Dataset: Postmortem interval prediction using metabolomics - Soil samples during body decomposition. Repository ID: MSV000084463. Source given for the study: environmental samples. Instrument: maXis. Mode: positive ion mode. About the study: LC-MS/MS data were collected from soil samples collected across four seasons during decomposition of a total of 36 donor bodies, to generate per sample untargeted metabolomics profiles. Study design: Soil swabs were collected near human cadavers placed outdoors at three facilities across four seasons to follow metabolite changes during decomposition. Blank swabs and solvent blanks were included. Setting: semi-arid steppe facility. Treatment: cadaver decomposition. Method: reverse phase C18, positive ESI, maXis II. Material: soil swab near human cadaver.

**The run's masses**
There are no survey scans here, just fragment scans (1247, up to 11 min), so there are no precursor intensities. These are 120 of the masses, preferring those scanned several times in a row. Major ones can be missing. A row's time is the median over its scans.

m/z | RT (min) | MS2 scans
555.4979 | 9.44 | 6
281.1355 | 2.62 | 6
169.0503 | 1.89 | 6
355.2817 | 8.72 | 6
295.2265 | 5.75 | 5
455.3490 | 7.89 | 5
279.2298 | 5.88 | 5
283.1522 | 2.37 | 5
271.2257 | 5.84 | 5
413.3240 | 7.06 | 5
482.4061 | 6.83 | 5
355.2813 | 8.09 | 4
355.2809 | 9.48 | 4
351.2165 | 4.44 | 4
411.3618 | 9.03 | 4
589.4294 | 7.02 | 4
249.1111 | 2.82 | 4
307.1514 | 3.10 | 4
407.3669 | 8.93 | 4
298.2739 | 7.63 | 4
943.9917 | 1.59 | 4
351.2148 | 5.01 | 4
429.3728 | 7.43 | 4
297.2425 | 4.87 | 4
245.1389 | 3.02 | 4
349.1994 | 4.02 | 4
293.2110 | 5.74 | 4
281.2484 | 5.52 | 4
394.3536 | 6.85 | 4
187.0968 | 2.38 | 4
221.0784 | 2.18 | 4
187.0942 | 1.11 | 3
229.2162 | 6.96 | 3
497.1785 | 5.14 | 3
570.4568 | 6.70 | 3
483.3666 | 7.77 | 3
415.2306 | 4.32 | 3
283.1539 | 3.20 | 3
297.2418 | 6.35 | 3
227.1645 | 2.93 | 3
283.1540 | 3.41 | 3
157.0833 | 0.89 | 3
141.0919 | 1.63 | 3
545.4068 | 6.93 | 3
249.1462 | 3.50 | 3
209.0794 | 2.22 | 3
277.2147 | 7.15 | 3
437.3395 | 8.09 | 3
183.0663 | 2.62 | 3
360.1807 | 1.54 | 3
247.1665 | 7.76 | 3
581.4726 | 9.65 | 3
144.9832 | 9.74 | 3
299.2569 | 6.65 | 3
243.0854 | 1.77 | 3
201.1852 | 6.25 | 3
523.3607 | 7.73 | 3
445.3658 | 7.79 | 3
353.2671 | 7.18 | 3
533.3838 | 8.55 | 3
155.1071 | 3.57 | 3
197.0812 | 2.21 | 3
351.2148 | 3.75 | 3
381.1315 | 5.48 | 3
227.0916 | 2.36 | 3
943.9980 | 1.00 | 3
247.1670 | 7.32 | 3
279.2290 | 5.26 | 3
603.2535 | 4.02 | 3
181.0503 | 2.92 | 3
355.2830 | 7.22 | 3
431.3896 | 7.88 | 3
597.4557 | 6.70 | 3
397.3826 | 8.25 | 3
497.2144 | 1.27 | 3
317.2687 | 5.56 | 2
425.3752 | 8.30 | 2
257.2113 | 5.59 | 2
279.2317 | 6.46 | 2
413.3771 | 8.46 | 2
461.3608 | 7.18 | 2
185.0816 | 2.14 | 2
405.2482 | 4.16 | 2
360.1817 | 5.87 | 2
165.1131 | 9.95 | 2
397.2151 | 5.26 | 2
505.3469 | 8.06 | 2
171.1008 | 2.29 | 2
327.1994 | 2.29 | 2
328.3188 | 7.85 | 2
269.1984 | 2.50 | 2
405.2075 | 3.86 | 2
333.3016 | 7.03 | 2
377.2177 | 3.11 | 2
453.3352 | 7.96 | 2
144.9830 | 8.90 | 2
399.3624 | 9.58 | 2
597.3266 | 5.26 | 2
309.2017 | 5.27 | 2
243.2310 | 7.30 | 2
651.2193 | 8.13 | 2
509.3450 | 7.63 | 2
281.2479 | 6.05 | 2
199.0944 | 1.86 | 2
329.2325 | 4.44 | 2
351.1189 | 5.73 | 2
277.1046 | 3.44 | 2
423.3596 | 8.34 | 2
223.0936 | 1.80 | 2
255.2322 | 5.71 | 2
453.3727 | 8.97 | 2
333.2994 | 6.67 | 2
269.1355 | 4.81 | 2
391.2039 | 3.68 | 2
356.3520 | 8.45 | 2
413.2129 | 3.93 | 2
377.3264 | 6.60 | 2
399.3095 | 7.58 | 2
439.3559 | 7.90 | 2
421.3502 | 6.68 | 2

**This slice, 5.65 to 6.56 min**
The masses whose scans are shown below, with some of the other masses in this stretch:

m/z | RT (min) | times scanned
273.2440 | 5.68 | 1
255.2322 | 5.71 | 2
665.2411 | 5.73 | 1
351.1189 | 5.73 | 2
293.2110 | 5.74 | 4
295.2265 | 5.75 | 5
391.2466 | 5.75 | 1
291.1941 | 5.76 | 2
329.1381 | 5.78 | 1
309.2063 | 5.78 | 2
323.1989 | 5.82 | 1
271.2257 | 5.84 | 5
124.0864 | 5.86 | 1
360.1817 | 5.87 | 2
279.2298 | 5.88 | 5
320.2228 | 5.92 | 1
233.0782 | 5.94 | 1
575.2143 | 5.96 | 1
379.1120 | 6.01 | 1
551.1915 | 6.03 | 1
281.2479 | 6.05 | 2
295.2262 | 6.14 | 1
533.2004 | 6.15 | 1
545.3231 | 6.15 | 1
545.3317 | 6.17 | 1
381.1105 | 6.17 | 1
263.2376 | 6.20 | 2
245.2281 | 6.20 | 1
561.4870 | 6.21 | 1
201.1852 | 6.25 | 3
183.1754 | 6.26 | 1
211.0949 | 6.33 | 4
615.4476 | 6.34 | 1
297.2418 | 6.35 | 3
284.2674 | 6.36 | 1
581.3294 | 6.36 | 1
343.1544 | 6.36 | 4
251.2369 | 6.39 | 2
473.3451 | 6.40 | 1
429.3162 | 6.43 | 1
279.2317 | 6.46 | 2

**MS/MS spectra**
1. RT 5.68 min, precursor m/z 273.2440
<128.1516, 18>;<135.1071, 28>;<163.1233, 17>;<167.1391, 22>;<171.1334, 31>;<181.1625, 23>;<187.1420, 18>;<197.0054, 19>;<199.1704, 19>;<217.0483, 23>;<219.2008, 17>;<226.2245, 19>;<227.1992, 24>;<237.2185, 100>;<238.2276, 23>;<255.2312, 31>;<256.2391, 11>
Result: Ion formula probably C16H33O3+. This ion alone may not settle the call.

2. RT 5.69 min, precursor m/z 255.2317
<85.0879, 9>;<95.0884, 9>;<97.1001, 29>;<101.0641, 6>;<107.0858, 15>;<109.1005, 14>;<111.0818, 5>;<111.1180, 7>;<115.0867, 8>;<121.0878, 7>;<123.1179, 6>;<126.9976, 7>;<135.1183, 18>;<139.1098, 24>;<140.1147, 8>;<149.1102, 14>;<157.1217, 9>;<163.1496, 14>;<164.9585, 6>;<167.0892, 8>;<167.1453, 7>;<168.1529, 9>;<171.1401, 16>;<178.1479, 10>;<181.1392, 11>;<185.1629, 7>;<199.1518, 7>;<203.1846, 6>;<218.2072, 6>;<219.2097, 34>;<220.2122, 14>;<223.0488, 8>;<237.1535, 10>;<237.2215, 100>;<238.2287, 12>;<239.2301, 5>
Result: Composition C16H31O2+; not identified further. Likely class: Lactones.
Structure candidates for C16H30O2 [M+H]+, most likely first: 5-hexadecanolide, CCCCCCCCCCCC1CCCC(=O)O1, p=0.29; 6-(8-methyldecyl)oxan-2-one, CCC(C)CCCCCCCC1CCCC(=O)O1, p=0.03; other, p=0.68
Peaks: 97.1001 C7H13+ (C9H18O2 lost); 107.0858 C8H11+; 109.1005 C8H13+ (C8H18O2 lost); 111.0818 C7H11O+ (C9H20O lost); 111.1180 C8H15+ (C8H16O2 lost); 123.1179 C9H15+ (C7H16O2 lost); 135.1183 C10H15+; 139.1098 C9H15O+ (C7H16O lost); 157.1217 C9H17O2+ (C7H14 lost); 219.2097 C16H27+ (2 H2O lost); 237.2215 C16H29O+ (H2O lost)

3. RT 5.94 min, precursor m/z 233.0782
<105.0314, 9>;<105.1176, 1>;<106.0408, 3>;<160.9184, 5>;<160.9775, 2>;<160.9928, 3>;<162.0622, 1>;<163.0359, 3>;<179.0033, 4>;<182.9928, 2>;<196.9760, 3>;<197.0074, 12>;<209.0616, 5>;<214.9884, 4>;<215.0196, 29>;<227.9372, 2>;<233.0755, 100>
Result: Ion formula probably C11H14NaO4+. This ion alone may not settle the call.

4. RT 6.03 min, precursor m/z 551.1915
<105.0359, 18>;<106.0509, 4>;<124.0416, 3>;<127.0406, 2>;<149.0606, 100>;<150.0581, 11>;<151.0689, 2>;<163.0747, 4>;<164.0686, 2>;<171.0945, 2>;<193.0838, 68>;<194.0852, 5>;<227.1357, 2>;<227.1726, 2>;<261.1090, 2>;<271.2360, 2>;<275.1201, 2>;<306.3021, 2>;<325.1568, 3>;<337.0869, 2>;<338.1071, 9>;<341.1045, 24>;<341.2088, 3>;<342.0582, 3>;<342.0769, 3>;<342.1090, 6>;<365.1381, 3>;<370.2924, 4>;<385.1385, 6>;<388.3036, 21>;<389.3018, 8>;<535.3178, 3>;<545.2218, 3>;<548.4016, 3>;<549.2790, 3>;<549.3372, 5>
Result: C30H31O10+; most likely C30H30O10 as [M+H]+. No structure assigned. Likely class: Benzene and substituted derivatives.
Structure candidates for C30H30O10 [M+H]+, most likely first: O=C(OCCOCCOC(=O)c1ccccc1C(=O)OCCOCCOC(=O)c1ccccc1)c1ccccc1 (in silico), p=0.22; other, p=0.78
Peaks: 149.0606 C9H9O2+; 163.0747 C10H11O2+; 193.0838 C11H13O3+; 341.1045 C19H17O6+

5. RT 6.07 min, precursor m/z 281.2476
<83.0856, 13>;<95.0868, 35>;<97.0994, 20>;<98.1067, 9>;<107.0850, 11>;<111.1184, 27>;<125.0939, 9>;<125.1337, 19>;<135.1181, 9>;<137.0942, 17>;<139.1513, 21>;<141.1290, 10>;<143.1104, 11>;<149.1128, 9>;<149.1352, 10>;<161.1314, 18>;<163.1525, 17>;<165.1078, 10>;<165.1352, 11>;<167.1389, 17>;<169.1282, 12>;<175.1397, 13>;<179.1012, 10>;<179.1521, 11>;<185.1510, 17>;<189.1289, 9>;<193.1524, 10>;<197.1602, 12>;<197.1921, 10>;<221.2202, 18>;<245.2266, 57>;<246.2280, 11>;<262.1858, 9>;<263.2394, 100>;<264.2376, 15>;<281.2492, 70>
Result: Composition C18H33O2+; not identified further.
Peaks: 83.0856 C6H11+ (C12H22O2 lost); 95.0868 C7H11+ (C11H22O2 lost); 97.0994 C7H13+ (C11H20O2 lost); 107.0850 C8H11+ (C10H22O2 lost); 111.1184 C8H15+ (C10H18O2 lost); 125.1337 C9H17+ (C9H16O2 lost); 135.1181 C10H15+ (C8H18O2 lost); 137.0942 C9H13O+ (C9H20O lost); 141.1290 C9H17O+ (C9H16O lost); 197.1921 C13H25O+ (C5H8O lost); 245.2266 C18H29+ (2 H2O lost); 263.2394 C18H31O+ (H2O lost); 281.2492 precursor

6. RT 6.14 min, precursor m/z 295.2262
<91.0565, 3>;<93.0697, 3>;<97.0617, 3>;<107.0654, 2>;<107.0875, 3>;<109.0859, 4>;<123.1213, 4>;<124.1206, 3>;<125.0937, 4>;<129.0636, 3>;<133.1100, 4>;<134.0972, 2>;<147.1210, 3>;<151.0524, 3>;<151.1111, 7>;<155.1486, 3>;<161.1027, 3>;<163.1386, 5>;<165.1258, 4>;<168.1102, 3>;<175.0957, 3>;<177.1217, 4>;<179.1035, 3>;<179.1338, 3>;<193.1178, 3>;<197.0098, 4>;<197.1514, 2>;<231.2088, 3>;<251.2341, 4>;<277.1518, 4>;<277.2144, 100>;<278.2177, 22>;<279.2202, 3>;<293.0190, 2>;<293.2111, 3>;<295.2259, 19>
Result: Composition C18H31O3+; not identified further.
Peaks: 151.1111 C10H15O+ (C8H16O2 lost); 277.2144 C18H29O2+ (H2O lost); 295.2259 precursor

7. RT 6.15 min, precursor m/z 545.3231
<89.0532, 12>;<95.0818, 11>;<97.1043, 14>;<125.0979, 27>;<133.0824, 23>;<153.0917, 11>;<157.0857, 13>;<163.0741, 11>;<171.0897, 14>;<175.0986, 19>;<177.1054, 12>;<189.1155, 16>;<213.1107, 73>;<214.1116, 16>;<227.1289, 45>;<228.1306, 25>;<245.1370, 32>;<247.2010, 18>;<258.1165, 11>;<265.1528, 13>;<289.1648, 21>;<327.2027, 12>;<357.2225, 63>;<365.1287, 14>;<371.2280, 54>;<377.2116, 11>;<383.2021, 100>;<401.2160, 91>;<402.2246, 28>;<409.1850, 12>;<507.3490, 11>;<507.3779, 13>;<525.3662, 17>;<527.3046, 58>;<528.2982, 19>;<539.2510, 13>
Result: Neutral losses: NH3 to 528.2982. Fragments with one fitting formula: 125.0979 C8H13O+.

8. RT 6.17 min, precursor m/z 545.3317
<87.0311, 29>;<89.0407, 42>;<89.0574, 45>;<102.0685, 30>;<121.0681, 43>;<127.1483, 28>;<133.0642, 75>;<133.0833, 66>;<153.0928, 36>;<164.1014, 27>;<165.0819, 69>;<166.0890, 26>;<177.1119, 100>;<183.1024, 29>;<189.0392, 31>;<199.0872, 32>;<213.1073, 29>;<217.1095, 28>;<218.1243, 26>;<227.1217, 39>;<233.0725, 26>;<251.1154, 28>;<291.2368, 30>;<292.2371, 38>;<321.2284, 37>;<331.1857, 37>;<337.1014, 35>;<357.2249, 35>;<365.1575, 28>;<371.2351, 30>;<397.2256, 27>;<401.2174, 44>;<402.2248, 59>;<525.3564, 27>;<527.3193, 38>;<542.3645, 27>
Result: Neutral losses: H2O to 527.3193. Fragments with one fitting formula: 127.1483 C9H19+.

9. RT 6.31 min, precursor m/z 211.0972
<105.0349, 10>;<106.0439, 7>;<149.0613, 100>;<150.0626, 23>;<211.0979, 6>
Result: [M+H]+ of C11H14O4; best candidate, uncertain: 2-(2-Hydroxyethoxy)ethyl benzoate, O=C(OCCOCCO)c1ccccc1. A better scan would help confirm this.
Structure candidates for C11H14O4 [M+H]+, most likely first: 2-(2-Hydroxyethoxy)ethyl benzoate, O=C(OCCOCCO)c1ccccc1, p=0.68; other, p=0.32
Peaks: 105.0349 C7H5O+ (C4H10O3 lost); 149.0613 C9H9O2+ (C2H6O2 lost); 211.0979 precursor

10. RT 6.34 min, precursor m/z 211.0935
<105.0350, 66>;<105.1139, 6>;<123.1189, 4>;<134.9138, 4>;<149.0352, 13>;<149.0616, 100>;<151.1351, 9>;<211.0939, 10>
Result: Composition C11H15O4+; not identified further. A better scan would help confirm this. Some main peaks are unassigned, so the spectrum may be mixed.

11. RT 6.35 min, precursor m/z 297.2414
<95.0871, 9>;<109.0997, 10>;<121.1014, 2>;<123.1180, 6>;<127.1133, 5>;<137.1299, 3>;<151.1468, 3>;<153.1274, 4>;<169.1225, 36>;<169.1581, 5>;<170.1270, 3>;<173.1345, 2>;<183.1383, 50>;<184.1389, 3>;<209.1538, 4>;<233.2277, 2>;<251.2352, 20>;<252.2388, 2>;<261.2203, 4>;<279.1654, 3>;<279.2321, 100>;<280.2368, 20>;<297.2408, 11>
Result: C18H33O3+; most likely C18H32O3 as [M+H]+. No structure assigned.
Peaks: 95.0871 C7H11+; 109.0997 C8H13+ (C10H20O3 lost); 123.1180 C9H15+ (C9H18O3 lost); 127.1133 C8H15O+ (C10H18O2 lost); 169.1225 C10H17O2+ (C8H16O lost); 169.1581 C11H21O+ (C7H12O2 lost); 183.1383 C11H19O2+ (C7H14O lost); 209.1538 C13H21O2+ (C5H12O lost); 251.2352 C17H31O+ (CH2O2 lost); 261.2203 C18H29O+ (2 H2O lost); 279.2321 C18H31O2+ (H2O lost); 297.2408 precursor

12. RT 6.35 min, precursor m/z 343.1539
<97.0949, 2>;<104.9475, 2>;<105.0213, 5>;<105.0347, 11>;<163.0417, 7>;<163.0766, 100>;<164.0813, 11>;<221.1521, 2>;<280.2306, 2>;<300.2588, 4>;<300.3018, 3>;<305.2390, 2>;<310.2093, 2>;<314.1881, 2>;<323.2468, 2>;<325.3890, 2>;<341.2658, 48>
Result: [M+H]+ of C20H22O5, probably Di(propylene glycol) dibenzoate, CC(COCC(C)OC(=O)c1ccccc1)OC(=O)c1ccccc1. A better scan would help confirm this.
Structure candidates for C20H22O5 [M+H]+, most likely first: Di(propylene glycol) dibenzoate, CC(COCC(C)OC(=O)c1ccccc1)OC(=O)c1ccccc1, p=0.77; 2-(2-benzoyloxypropoxy)propyl benzoate, CC(COC(=O)c1ccccc1)OCC(C)OC(=O)c1ccccc1, p=0.05; other, p=0.18
Peaks: 105.0347 C7H5O+ benzoyl; 163.0766 C10H11O2+ (C10H12O3 lost)

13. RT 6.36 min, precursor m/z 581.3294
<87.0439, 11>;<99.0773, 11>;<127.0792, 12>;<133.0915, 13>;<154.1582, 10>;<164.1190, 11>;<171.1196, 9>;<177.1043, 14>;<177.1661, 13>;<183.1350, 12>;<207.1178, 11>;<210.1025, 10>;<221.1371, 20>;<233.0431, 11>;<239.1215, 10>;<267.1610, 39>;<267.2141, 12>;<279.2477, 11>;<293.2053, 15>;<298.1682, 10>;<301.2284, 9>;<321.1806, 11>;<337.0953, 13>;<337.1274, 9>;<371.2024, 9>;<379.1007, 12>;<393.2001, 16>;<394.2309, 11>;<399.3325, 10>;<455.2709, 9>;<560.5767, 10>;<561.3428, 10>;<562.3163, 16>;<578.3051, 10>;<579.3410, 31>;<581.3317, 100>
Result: Ion formula probably C29H50NaO10+. This ion alone may not settle the call.

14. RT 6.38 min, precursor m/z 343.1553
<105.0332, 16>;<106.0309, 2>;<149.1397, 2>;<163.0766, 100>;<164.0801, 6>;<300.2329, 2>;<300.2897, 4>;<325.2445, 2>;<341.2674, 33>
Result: [M+H]+ of C20H22O5, probably Di(propylene glycol) dibenzoate, CC(COCC(C)OC(=O)c1ccccc1)OC(=O)c1ccccc1. A better scan would help confirm this.
Structure candidates for C20H22O5 [M+H]+, most likely first: Di(propylene glycol) dibenzoate, CC(COCC(C)OC(=O)c1ccccc1)OC(=O)c1ccccc1, p=0.77; 2-(2-benzoyloxypropoxy)propyl benzoate, CC(COC(=O)c1ccccc1)OCC(C)OC(=O)c1ccccc1, p=0.05; other, p=0.18
Peaks: 105.0332 C7H5O+ benzoyl; 163.0766 C10H11O2+ (C10H12O3 lost)

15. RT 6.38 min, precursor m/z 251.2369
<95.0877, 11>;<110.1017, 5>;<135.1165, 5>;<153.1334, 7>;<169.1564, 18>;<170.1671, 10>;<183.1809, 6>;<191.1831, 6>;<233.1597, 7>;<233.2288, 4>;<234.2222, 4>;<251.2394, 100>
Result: Ion formula probably C17H31O+. A better scan would help confirm this.

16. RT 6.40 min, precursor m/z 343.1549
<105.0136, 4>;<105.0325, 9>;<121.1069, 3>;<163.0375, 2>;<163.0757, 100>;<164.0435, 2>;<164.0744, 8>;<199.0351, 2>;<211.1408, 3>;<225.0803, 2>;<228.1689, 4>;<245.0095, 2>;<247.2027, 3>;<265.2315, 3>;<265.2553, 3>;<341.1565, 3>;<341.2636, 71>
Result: [M+H]+ of C20H22O5; best candidate, uncertain: Di(propylene glycol) dibenzoate, CC(COCC(C)OC(=O)c1ccccc1)OC(=O)c1ccccc1. A better scan would help confirm this.
Structure candidates for C20H22O5 [M+H]+, most likely first: Di(propylene glycol) dibenzoate, CC(COCC(C)OC(=O)c1ccccc1)OC(=O)c1ccccc1, p=0.53; 2-(2-benzoyloxypropoxy)propyl benzoate, CC(COC(=O)c1ccccc1)OCC(C)OC(=O)c1ccccc1, p=0.04; other, p=0.43
Peaks: 105.0325 C7H5O+; 163.0757 C10H11O2+ (C10H12O3 lost)

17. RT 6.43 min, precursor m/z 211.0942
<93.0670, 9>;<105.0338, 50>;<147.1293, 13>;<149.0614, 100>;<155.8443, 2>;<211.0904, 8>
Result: Ion formula probably C11H15O4+.
Structure candidates for C11H14O4 [M+H]+, most likely first: 2-(2-Hydroxyethoxy)ethyl benzoate, O=C(OCCOCCO)c1ccccc1, p=0.48; other, p=0.52
Peaks: 105.0338 C7H5O+ (C4H10O3 lost); 149.0614 C9H9O2+ (C2H6O2 lost)

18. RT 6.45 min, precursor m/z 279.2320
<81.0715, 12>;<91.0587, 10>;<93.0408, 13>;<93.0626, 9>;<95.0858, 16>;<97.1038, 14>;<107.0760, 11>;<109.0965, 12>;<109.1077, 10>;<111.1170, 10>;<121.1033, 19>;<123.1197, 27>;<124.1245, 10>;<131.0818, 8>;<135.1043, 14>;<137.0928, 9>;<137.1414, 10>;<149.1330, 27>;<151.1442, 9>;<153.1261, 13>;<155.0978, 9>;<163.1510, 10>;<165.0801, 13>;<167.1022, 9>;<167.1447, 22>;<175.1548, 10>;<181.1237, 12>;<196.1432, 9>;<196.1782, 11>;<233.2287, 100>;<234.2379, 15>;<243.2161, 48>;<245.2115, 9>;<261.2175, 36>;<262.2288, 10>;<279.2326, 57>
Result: Composition C18H31O2+; not identified further.

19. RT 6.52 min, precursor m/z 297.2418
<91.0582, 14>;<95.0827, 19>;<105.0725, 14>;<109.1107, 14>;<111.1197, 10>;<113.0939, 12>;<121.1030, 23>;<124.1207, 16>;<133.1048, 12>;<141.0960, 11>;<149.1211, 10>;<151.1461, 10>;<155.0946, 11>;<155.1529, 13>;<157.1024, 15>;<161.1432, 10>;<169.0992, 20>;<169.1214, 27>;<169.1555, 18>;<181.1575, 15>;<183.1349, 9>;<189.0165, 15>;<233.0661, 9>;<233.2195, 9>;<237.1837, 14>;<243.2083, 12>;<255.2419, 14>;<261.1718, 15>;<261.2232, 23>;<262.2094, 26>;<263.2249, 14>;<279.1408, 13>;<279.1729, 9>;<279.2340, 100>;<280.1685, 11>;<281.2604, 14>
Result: Ion formula probably C18H33O3+. Some main peaks are unassigned, so the spectrum may be mixed.

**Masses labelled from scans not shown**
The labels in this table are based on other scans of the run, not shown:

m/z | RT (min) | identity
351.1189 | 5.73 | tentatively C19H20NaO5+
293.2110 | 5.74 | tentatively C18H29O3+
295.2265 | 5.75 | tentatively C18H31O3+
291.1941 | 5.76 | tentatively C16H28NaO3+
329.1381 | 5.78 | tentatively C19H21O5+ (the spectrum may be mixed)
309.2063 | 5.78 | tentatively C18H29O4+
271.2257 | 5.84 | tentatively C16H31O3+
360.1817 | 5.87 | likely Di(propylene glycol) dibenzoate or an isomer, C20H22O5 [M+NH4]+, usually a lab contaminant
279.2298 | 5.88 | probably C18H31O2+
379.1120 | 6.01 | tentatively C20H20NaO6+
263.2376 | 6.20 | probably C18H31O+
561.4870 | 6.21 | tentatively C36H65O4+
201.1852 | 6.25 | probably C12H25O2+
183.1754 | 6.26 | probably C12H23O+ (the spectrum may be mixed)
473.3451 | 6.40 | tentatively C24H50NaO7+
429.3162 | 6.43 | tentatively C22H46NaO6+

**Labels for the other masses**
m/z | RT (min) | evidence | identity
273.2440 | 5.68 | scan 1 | tentatively C16H33O3+
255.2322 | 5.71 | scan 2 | C16H31O2+
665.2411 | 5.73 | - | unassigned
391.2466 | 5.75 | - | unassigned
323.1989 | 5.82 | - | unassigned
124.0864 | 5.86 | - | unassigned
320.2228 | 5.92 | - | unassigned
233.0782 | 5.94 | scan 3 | tentatively C11H14NaO4+
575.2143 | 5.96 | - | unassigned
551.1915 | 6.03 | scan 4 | probably C30H30O10 [M+H]+
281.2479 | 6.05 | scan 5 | C18H33O2+
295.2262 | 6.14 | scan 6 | C18H31O3+
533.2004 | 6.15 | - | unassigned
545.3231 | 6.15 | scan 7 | unassigned
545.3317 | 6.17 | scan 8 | unassigned
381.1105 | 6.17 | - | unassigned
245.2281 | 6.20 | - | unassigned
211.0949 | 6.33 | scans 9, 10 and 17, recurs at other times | tentatively 2-(2-Hydroxyethoxy)ethyl benzoate, C11H14O4 [M+H]+, usually a lab contaminant (perhaps background, or a peak's tail)
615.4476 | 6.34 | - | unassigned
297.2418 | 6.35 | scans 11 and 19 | probably C18H32O3 [M+H]+
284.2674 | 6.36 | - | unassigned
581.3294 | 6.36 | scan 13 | tentatively C29H50NaO10+
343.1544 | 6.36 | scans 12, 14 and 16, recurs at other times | likely Di(propylene glycol) dibenzoate, C20H22O5 [M+H]+, usually a lab contaminant (perhaps background, or a peak's tail)
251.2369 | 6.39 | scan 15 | tentatively C17H31O+
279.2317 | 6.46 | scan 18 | probably C18H31O2+